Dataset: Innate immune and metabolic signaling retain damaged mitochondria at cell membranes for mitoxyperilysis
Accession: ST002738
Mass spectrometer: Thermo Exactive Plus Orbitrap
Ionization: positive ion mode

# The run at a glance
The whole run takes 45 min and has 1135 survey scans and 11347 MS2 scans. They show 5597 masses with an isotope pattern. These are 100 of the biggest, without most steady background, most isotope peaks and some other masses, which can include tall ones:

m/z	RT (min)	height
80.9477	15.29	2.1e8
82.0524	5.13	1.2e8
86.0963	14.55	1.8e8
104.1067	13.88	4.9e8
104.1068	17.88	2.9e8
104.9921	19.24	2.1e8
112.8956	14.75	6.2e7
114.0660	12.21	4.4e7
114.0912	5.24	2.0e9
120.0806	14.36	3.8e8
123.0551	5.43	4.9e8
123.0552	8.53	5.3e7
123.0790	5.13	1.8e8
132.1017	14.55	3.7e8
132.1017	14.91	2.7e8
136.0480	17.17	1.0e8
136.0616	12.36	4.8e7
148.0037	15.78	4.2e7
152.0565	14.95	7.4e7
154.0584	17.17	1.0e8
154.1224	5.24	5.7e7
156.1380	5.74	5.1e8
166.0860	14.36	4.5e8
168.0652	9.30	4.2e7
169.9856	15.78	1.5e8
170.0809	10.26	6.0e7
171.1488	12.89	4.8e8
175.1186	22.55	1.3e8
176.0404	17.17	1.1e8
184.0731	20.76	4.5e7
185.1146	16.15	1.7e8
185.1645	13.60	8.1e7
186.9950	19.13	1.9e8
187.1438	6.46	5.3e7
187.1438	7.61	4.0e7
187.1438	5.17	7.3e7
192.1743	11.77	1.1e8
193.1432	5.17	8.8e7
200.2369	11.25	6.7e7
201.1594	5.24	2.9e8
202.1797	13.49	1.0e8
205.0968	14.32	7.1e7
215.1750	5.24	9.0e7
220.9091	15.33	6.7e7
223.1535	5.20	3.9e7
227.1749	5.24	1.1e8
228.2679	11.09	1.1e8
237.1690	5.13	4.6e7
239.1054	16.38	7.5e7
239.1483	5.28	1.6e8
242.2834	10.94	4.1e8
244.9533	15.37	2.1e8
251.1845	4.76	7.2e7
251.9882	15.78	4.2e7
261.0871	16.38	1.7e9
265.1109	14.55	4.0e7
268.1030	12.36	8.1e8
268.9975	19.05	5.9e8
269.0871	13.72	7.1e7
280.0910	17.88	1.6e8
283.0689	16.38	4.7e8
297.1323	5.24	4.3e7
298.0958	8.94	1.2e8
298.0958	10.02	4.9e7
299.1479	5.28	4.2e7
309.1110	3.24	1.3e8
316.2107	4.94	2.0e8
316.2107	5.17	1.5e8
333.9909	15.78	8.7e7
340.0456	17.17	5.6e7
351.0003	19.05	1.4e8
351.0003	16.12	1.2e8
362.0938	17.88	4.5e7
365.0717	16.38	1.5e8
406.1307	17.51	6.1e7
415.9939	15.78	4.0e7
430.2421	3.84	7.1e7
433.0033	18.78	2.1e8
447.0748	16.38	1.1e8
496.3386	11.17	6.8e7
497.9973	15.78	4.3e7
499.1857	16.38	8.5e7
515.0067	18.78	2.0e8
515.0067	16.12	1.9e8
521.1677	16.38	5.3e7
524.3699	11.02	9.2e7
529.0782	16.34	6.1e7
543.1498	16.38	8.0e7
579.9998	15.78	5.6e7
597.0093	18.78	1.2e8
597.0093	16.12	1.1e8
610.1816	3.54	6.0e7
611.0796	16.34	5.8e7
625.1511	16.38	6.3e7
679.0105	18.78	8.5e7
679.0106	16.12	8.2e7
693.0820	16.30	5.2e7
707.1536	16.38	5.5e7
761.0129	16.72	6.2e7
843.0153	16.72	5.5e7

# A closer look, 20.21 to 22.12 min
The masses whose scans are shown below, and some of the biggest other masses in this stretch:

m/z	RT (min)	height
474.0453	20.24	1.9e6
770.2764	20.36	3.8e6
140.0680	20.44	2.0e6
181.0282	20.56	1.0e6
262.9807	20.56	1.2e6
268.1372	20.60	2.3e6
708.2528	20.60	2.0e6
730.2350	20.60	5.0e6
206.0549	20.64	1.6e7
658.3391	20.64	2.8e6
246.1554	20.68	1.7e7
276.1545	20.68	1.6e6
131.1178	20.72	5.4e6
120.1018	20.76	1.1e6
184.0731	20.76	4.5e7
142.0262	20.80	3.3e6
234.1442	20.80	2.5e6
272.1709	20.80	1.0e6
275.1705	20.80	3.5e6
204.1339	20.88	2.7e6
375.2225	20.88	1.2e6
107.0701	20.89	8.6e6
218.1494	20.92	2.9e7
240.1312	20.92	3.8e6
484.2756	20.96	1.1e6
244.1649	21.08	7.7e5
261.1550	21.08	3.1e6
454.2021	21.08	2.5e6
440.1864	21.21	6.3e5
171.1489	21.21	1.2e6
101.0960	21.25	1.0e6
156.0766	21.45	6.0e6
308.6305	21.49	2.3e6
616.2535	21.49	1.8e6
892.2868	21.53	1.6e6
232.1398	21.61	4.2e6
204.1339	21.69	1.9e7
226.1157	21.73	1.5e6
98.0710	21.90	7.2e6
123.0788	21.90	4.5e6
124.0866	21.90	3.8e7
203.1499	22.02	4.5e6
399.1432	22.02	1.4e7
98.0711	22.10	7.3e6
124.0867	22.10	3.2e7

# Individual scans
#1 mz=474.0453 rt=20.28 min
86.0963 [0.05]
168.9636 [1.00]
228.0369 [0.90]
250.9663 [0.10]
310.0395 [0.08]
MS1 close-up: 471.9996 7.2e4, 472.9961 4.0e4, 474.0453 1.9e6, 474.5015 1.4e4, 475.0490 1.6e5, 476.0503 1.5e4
Small ions: 86.0963 C5H12N+.

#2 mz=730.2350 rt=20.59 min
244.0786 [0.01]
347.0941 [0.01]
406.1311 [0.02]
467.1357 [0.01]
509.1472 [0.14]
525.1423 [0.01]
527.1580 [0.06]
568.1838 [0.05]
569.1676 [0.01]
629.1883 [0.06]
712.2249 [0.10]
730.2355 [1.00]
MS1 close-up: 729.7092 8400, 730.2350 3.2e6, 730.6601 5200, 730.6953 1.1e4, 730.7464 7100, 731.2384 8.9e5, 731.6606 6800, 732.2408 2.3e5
Likely formula C26H45NO21 ([M+Na]+, ion C26H45NNaO21+). Estimated probability 0.98. Class: Organooxygen compounds.
Fragment ions:
- 730.2355 = precursor
- 712.2249 = C26H43NNaO20+
- 629.1883 = C22H38NaO19+
- 569.1676 = C20H34NaO17+
- 568.1838 = C20H35NNaO16+
- 527.1580 = C18H32NaO16+
- 525.1423 = C18H30NaO16+
- 509.1472 = C18H30NaO15+
- 467.1357 = C16H28NaO14+
- 406.1311 = C14H25NNaO11+
- 347.0941 = C12H20NaO10+
- 244.0786 = C8H15NNaO6+
Ranked candidates for C26H45NO21 [M+Na]+:
- 0.15 CC(=O)NC1C(O)OC(CO)C(OC2OC(COC3OC(CO)C(O)C(OC4OC(CO)C(O)C(O)C4O)C3O)C(O)C(O)C2O)C1O
- 0.10 Man3GlcNAc, CC(=O)NC1C(O)OC(CO)C(OC2OC(COC3OC(CO)C(O)C(O)C3O)C(O)C(OC3OC(CO)C(O)C(O)C3O)C2O)C1O
- 0.05 CC(=O)NC1C(O)OC(CO)C(OC2OC(CO)C(OC3OC(CO)C(OC4OC(CO)C(O)C(O)C4O)C(O)C3O)C(O)C2O)C1O
- 0.05 CC(=O)NC1C(O)OC(CO)C(OC2OC(COC3OC(COC4OC(CO)C(O)C(O)C4O)C(O)C(O)C3O)C(O)C(O)C2O)C1O
- 0.65 something else

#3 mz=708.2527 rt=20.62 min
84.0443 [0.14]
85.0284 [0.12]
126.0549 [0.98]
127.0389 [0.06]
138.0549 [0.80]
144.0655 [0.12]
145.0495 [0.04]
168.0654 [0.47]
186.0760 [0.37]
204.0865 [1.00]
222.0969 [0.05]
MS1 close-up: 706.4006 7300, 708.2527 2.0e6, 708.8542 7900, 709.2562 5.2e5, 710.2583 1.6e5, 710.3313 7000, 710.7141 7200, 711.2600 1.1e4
Comes out with scan 2, and the two masses fit one molecule, C26H45NO21, as [M+Na]+ there and [M+H]+ here. Tentatively (a-mannosyl)2-b-mannosyl-N-acetylglucosamine, CC(=O)NC1C(O)OC(CO)C(OC2OC(CO)C(O)C(OC3OC(CO)C(O)C(OC4OC(CO)C(O)C(O)C4O)C3O)C2O)C1O or a related isomer (C26H45NO21, [M+H]+). Estimated probability 0.53. Class: Organooxygen compounds.
Fragment ions:
- 222.0969 = C8H16NO6+
- 204.0865 = C8H14NO5+
- 186.0760 = C8H12NO4+
- 168.0654 = C8H10NO3+
- 145.0495 = C6H9O4+
- 144.0655 = C6H10NO3+
- 138.0549 = C7H8NO2+
- 127.0389 = C6H7O3+
- 126.0549 = C6H8NO2+
- 85.0284 = C4H5O2+
- 84.0443 = C4H6NO+

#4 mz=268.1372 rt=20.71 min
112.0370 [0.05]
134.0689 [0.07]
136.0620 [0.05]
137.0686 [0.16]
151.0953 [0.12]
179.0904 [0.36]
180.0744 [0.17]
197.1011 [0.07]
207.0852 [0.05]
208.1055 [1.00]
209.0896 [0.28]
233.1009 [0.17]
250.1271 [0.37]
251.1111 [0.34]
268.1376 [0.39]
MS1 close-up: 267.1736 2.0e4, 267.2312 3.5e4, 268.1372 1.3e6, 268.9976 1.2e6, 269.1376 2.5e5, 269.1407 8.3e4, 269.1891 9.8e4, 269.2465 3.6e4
Likely formula C9H19N5O3 ([M+Na]+, ion C9H19N5NaO3+). Estimated probability 0.98. Class: Carboxylic acids and derivatives.
Fragment ions:
- 268.1376 = precursor
- 251.1111 = C9H16N4NaO3+
- 250.1271 = C9H17N5NaO2+
- 209.0896 = C8H14N2NaO3+
- 208.1055 = C8H15N3NaO2+
- 207.0852 = C7H12N4NaO2+
- 197.1011 = C6H14N4NaO2+
- 180.0744 = C6H11N3NaO2+
- 179.0904 = C6H12N4NaO+
- 151.0953 = C5H12N4Na+
- 137.0686 = C5H10N2NaO+
- 136.0620 = C5H6N5+
- 134.0689 = C5H9N3Na+
- 112.0370 = C3H7NNaO2+
Ranked candidates for C9H19N5O3 [M+Na]+:
- 0.20 alanylarginine, CC(N)C(=O)NC(CCCN=C(N)N)C(=O)O
- 0.80 something else

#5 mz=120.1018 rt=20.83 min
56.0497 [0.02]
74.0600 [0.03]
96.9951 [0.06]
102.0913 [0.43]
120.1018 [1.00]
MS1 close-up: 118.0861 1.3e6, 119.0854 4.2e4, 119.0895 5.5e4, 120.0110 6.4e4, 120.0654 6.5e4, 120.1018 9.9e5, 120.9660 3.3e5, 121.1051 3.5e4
The ion is C5H14NO2+. Estimated probability 1.00.
Fragment ions:
- 120.1018 = precursor
- 102.0913 = C5H12NO+
- 74.0600 = C3H8NO+
- 56.0497 = C3H6N+
Ranked candidates for C5H13NO2 [M+H]+:
- 0.41 1-hydroxy-2-(trimethylazaniumyl)ethanolate, C[N+](C)(C)CC([O-])O
- 0.59 something else

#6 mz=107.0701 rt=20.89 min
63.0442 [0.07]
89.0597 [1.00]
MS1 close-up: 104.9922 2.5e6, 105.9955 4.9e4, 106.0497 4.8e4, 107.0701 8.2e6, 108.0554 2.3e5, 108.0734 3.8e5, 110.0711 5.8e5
The ion is C4H11O3+. Estimated probability 1.00.
Fragment ions:
- 89.0597 = C4H9O2+
- 63.0442 = C2H7O2+
Ranked candidates for C4H10O3 [M+H]+:
- 0.09 Diethylene glycol, OCCOCCO
- 0.05 1,2,4-Butanetriol, OCCC(O)CO
- 0.86 something else

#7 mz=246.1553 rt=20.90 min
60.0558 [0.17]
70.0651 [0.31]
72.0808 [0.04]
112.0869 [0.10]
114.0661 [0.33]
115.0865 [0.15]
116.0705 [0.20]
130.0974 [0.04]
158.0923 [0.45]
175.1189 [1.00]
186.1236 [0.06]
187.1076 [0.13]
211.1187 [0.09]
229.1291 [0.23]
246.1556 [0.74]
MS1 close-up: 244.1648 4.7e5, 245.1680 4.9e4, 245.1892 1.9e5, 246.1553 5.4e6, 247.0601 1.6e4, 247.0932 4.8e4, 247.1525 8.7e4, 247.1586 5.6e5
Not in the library, but it fragments like C4:0 N-Acyl Arginine (CCCC(=O)NC(CCCN=C(N)N)C(=O)O) offset by +0.9952 = +N -CH. Formula C9H19N5O3, [M+H]+. Treat the relationship as a lead only.
Fragment ions:
- 246.1556 = precursor
- 229.1291 = C9H17N4O3+
- 211.1187 = C9H15N4O2+
- 187.1076 = C8H15N2O3+
- 186.1236 = C8H16N3O2+
- 175.1189 = C6H15N4O2+
- 158.0923 = C6H12N3O2+
- 130.0974 = C5H12N3O+
- 116.0705 = C5H10NO2+
- 115.0865 = C5H11N2O+
- 114.0661 = C4H8N3O+
- 112.0869 = C5H10N3+
- 72.0808 = C4H10N+
- 70.0651 = C4H8N+

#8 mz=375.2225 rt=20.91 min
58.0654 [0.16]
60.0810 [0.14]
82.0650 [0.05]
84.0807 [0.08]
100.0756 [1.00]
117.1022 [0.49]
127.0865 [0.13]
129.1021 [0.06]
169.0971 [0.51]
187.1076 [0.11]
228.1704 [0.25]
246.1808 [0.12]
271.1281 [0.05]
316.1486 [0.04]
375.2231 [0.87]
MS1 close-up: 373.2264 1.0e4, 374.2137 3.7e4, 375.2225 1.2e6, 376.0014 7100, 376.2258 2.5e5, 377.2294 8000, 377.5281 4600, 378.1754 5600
The ion is C16H31N4O6+. Estimated probability 0.93. Class: Carboxylic acids and derivatives.
Fragment ions:
- 375.2231 = precursor
- 271.1281 = C12H19N2O5+
- 246.1808 = C11H24N3O3+
- 228.1704 = C11H22N3O2+
- 187.1076 = C8H15N2O3+
- 169.0971 = C8H13N2O2+
- 129.1021 = C6H13N2O+
- 127.0865 = C6H11N2O+
- 117.1022 = C5H13N2O+
- 100.0756 = C5H10NO+
- 84.0807 = C5H10N+
- 82.0650 = C5H8N+
- 60.0810 = C3H10N+
- 58.0654 = C3H8N+

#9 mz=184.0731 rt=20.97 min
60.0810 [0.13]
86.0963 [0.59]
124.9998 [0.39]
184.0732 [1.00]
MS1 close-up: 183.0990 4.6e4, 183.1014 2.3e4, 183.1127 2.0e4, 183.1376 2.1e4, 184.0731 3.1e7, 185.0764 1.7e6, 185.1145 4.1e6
The ion is C5H15NO4P+. Estimated probability 1.00.
Fragment ions:
- 184.0732 = precursor
- 124.9998 = C2H6O4P+
- 86.0963 = C5H12N+
- 60.0810 = C3H10N+

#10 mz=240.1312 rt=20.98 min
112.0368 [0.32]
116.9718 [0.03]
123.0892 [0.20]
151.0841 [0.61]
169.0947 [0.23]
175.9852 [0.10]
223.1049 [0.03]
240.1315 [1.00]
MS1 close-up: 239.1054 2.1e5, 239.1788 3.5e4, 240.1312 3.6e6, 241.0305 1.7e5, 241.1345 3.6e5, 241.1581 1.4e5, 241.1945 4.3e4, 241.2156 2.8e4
Likely formula C9H19N3O3 ([M+Na]+, ion C9H19N3NaO3+). Estimated probability 0.99. Class: Carboxylic acids and derivatives.
Fragment ions:
- 240.1315 = precursor
- 223.1049 = C9H16N2NaO3+
- 169.0947 = C6H14N2NaO2+
- 151.0841 = C6H12N2NaO+
- 123.0892 = C5H12N2Na+
- 112.0368 = C3H7NNaO2+
Ranked candidates for C9H19N3O3 [M+Na]+:
- 0.25 Ala-Lys, CC(N)C(=O)NC(CCCCN)C(=O)O
- 0.08 lysyl-alanine, CC(NC(=O)C(N)CCCCN)C(=O)O
- 0.67 something else

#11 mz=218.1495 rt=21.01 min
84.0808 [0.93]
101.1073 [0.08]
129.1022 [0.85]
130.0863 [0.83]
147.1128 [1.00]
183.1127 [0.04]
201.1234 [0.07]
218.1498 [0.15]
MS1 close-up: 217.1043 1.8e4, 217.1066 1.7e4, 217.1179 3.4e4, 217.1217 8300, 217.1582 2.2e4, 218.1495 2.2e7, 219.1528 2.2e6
Comes out with scan 10, and together they fit one molecule, C9H19N3O3, as [M+Na]+ there and [M+H]+ here. So this ion is probably C9H20N3O3+.
Fragment ions:
- 218.1498 = precursor
- 201.1234 = C9H17N2O3+
- 183.1127 = C9H15N2O2+
- 147.1128 = C6H15N2O2+
- 130.0863 = C6H12NO2+
- 129.1022 = C6H13N2O+
- 101.1073 = C5H13N2+
- 84.0808 = C5H10N+

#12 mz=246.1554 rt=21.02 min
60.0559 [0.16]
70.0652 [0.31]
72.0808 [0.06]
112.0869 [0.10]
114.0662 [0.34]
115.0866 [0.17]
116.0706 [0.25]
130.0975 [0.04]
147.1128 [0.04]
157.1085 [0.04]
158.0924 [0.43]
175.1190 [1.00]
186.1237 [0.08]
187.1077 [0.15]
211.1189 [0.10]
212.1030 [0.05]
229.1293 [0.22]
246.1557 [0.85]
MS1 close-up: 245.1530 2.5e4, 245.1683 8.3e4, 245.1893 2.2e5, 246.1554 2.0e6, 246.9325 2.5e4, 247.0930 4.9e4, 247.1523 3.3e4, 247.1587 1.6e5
Level 3: related to the [M+H]+ ion of Valylarginine, CC(C)C(N)C(=O)NC(CCCN=C(N)N)C(=O)O, with -C2H4 (-28.0313 Da). Likely C9H19N5O3, observed as [M+H]+. The scaffold is a hypothesis.
Fragment ions:
- 246.1557 = precursor
- 229.1293 = C9H17N4O3+
- 211.1189 = C9H15N4O2+
- 187.1077 = C8H15N2O3+
- 186.1237 = C8H16N3O2+
- 175.1190 = C6H15N4O2+
- 158.0924 = C6H12N3O2+
- 157.1085 = C6H13N4O+
- 130.0975 = C5H12N3O+
- 116.0706 = C5H10NO2+
- 115.0866 = C5H11N2O+
- 114.0662 = C4H8N3O+
- 112.0869 = C5H10N3+
- 72.0808 = C4H10N+
- 70.0652 = C4H8N+

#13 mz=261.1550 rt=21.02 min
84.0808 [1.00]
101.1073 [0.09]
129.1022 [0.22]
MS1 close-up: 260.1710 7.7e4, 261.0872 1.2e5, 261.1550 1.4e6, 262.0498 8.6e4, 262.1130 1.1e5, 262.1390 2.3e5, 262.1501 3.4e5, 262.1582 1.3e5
Likely formula C10H20N4O4 ([M+H]+, ion C10H21N4O4+). Estimated probability 0.97. Class: Carboxylic acids and derivatives.
Fragment ions:
- 129.1022 = C6H13N2O+
- 101.1073 = C5H13N2+
- 84.0808 = C5H10N+

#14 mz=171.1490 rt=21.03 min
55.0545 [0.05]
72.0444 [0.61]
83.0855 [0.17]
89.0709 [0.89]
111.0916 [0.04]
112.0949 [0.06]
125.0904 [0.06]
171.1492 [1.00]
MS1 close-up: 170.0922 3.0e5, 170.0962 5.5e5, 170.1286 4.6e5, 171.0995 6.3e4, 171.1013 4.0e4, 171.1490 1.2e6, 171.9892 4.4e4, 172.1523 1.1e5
Likely formula C9H18N2O ([M+H]+, ion C9H19N2O+). Estimated probability 0.91.
Fragment ions:
- 171.1492 = precursor
- 111.0916 = C6H11N2+
- 89.0709 = C3H9N2O+
- 83.0855 = C6H11+
- 72.0444 = C3H6NO+
- 55.0545 = C4H7+
Ranked candidates for C9H18N2O [M+H]+:
- 0.28 3-Cyclohexyl-1,1-dimethylurea, CN(C)C(=O)NC1CCCCC1
- 0.72 something else

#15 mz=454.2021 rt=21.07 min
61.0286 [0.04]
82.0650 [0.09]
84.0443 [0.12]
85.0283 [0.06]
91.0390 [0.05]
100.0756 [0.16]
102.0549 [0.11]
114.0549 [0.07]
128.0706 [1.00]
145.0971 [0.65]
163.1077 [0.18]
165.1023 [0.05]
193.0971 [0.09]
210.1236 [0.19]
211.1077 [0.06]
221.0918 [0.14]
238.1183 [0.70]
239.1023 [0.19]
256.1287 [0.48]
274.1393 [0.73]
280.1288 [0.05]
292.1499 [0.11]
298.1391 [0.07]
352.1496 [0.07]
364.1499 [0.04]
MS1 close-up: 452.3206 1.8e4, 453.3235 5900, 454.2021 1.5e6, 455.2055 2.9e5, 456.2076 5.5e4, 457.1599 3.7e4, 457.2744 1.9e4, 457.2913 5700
Likely formula C17H31N3O11 ([M+H]+, ion C17H32N3O11+). Estimated probability 0.99.
Fragment ions:
- 364.1499 = C17H22N3O6+
- 352.1496 = C16H22N3O6+
- 292.1499 = C11H22N3O6+
- 274.1393 = C11H20N3O5+
- 256.1287 = C11H18N3O4+
- 239.1023 = C11H15N2O4+
- 238.1183 = C11H16N3O3+
- 221.0918 = C11H13N2O3+
- 211.1077 = C10H15N2O3+
- 210.1236 = C10H16N3O2+
- 193.0971 = C10H13N2O2+
- 165.1023 = C9H13N2O+
- 163.1077 = C6H15N2O3+
- 145.0971 = C6H13N2O2+
- 128.0706 = C6H10NO2+
- 114.0549 = C5H8NO2+
- 102.0549 = C4H8NO2+
- 100.0756 = C5H10NO+
- 91.0390 = C3H7O3+
- 85.0283 = C4H5O2+
- 84.0443 = C4H6NO+
- 82.0650 = C5H8N+
- 61.0286 = C2H5O2+

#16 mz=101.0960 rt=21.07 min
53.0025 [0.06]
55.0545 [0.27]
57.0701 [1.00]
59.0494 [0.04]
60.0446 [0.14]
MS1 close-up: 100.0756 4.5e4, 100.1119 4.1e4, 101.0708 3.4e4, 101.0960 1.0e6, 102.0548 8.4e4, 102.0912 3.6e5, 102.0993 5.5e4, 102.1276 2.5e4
Likely formula C6H12O ([M+H]+, ion C6H13O+). Estimated probability 0.90. Class: Organooxygen compounds.
Fragment ions:
- 59.0494 = C3H7O+
- 57.0701 = C4H9+
- 55.0545 = C4H7+
Ranked candidates:
- 0.16 n-Butyl vinyl ether, C=COCCCC as [M+H]+
- 0.04 2-Butoxyethanol, CCCCOCCO as [M+H-H2O]+
- 0.04 1-ethenoxy-2-methylpropane, C=COCC(C)C as [M+H]+
- 0.03 3-methylpentanal, CCC(C)CC=O as [M+H]+
- 0.03 3,3-Dimethylbutyraldehyde, CC(C)(C)CC=O as [M+H]+
- 0.70 something else

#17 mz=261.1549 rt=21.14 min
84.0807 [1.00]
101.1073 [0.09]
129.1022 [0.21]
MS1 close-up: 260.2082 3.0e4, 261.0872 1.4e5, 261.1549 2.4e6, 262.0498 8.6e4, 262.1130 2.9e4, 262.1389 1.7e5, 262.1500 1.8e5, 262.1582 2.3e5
Likely formula C10H20N4O4 ([M+H]+, ion C10H21N4O4+). Estimated probability 0.97. Class: Carboxylic acids and derivatives.
Fragment ions:
- 129.1022 = C6H13N2O+
- 101.1073 = C5H13N2+
- 84.0807 = C5H10N+

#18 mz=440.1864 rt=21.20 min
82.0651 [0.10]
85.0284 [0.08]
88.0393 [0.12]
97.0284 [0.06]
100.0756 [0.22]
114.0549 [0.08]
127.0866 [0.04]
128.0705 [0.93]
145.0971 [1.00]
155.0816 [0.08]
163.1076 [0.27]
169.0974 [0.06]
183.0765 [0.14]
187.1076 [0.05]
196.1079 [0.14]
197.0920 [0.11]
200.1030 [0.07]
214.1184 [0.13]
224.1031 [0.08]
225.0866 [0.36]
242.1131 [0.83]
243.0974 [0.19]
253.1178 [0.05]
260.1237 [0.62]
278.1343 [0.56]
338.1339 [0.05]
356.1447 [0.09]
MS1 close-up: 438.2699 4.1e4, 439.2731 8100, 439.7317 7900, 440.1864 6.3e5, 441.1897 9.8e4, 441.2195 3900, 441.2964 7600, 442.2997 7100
Likely formula C16H29N3O11 ([M+H]+, ion C16H30N3O11+). Estimated probability 0.99.
Fragment ions:
- 356.1447 = C15H22N3O7+
- 338.1339 = C15H20N3O6+
- 278.1343 = C10H20N3O6+
- 260.1237 = C10H18N3O5+
- 243.0974 = C10H15N2O5+
- 242.1131 = C10H16N3O4+
- 225.0866 = C10H13N2O4+
- 224.1031 = C10H14N3O3+
- 214.1184 = C9H16N3O3+
- 200.1030 = C8H14N3O3+
- 197.0920 = C9H13N2O3+
- 196.1079 = C9H14N3O2+
- 187.1076 = C8H15N2O3+
- 183.0765 = C8H11N2O3+
- 169.0974 = C8H13N2O2+
- 163.1076 = C6H15N2O3+
- 155.0816 = C7H11N2O2+
- 145.0971 = C6H13N2O2+
- 128.0705 = C6H10NO2+
- 127.0866 = C6H11N2O+
- 114.0549 = C5H8NO2+
- 100.0756 = C5H10NO+
- 97.0284 = C5H5O2+
- 88.0393 = C3H6NO2+
- 85.0284 = C4H5O2+
- 82.0651 = C5H8N+

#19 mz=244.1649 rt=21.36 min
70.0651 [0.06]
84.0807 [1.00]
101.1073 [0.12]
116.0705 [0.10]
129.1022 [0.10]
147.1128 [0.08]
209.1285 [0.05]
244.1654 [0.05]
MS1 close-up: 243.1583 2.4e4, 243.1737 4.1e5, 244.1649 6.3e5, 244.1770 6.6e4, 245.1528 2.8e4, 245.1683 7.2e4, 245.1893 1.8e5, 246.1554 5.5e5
[M+H]+ of C11H21N3O3. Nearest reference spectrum Lysylproline, NCCCCC(N)C(=O)N1CCCC1C(=O)O; the fit is partial, so an isomer is as likely. Belongs to Organic acids and derivatives / Carboxylic acids and derivatives.
Fragment ions:
- 244.1654 = precursor
- 209.1285 = C11H17N2O2+
- 147.1128 = C6H15N2O2+
- 129.1022 = C6H13N2O+
- 116.0705 = C5H10NO2+
- 101.1073 = C5H13N2+
- 84.0807 = C5H10N+
- 70.0651 = C4H8N+

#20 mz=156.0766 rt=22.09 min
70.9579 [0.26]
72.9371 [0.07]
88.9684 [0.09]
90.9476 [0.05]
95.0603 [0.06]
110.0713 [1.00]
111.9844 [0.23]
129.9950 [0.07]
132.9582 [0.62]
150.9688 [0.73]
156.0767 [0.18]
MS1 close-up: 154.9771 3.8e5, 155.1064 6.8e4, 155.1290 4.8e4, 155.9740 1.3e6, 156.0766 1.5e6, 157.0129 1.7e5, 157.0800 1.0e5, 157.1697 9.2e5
The ion is C6H10N3O2+. A better scan would help confirm this. Some main peaks are unassigned, so the spectrum may be mixed.

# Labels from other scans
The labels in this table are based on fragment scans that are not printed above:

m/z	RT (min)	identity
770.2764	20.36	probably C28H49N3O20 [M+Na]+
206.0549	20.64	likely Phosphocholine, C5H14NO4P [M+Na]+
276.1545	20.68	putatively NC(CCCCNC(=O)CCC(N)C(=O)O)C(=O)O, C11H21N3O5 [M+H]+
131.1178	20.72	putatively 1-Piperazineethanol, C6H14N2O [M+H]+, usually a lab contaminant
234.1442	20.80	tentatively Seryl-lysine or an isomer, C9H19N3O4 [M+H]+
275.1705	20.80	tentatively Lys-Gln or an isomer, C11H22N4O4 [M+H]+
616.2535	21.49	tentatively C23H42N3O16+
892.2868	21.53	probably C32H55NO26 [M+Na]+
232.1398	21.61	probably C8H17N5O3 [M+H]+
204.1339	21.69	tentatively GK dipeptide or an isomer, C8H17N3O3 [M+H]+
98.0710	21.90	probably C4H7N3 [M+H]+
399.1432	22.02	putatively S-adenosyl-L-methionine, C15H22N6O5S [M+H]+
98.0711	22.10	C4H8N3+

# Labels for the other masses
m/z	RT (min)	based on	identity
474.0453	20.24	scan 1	unknown
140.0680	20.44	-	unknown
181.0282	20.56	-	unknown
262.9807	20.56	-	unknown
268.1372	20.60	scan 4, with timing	probably [M+Na]+ of the molecule that gives 246.1554 (C9H19N5O3)
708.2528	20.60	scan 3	tentatively (a-mannosyl)2-b-mannosyl-N-acetylglucosamine or an isomer, C26H45NO21 [M+H]+
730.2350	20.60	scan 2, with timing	probably [M+Na]+ of the molecule that gives 708.2528 (tentatively (a-mannosyl)2-b-mannosyl-N-acetylglucosamine or an isomer)
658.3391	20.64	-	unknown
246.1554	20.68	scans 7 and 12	probably C9H19N5O3 [M+H]+
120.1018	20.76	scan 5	C5H14NO2+
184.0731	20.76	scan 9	C5H15NO4P+
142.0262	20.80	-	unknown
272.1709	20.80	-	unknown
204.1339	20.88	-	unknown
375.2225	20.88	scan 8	C16H31N4O6+
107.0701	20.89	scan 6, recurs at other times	C4H11O3+ (perhaps background, or a peak's tail)
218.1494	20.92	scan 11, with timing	probably [M+H]+ of the molecule that gives 240.1312 (C9H19N3O3)
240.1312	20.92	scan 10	probably C9H19N3O3 [M+Na]+
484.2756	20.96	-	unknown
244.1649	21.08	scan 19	tentatively Lysylproline or an isomer, C11H21N3O3 [M+H]+
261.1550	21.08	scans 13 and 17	probably C10H20N4O4 [M+H]+
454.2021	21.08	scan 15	probably C17H31N3O11 [M+H]+
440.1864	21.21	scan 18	probably C16H29N3O11 [M+H]+
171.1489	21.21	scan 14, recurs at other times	probably C9H18N2O [M+H]+ (perhaps background, or a peak's tail)
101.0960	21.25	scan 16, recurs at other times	probably C6H12O [M+H]+ (perhaps background, or a peak's tail)
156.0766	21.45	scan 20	probably C6H10N3O2+ (the spectrum may be mixed)
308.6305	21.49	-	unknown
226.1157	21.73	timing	probably [M+Na]+ of the molecule that gives 204.1339 (tentatively GK dipeptide or an isomer)
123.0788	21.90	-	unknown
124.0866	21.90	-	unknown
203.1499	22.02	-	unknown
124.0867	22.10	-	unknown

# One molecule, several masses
- At 20.60 min, 2 masses probably come from one molecule, tentatively (a-mannosyl)2-b-mannosyl-N-acetylglucosamine or an isomer (C26H45NO21): 708.2528 [M+H]+ and 730.2350 [M+Na]+.
- At 20.68 min, 2 masses probably come from one molecule, C9H19N5O3: 246.1554 [M+H]+ and 268.1372 [M+Na]+.
- At 20.92 min, 2 masses probably come from one molecule, C9H19N3O3: 240.1312 [M+Na]+ and 218.1494 [M+H]+.
- At 21.69 min, 2 masses probably come from one molecule, tentatively GK dipeptide or an isomer (C8H17N3O3): 204.1339 [M+H]+ and 226.1157 [M+Na]+.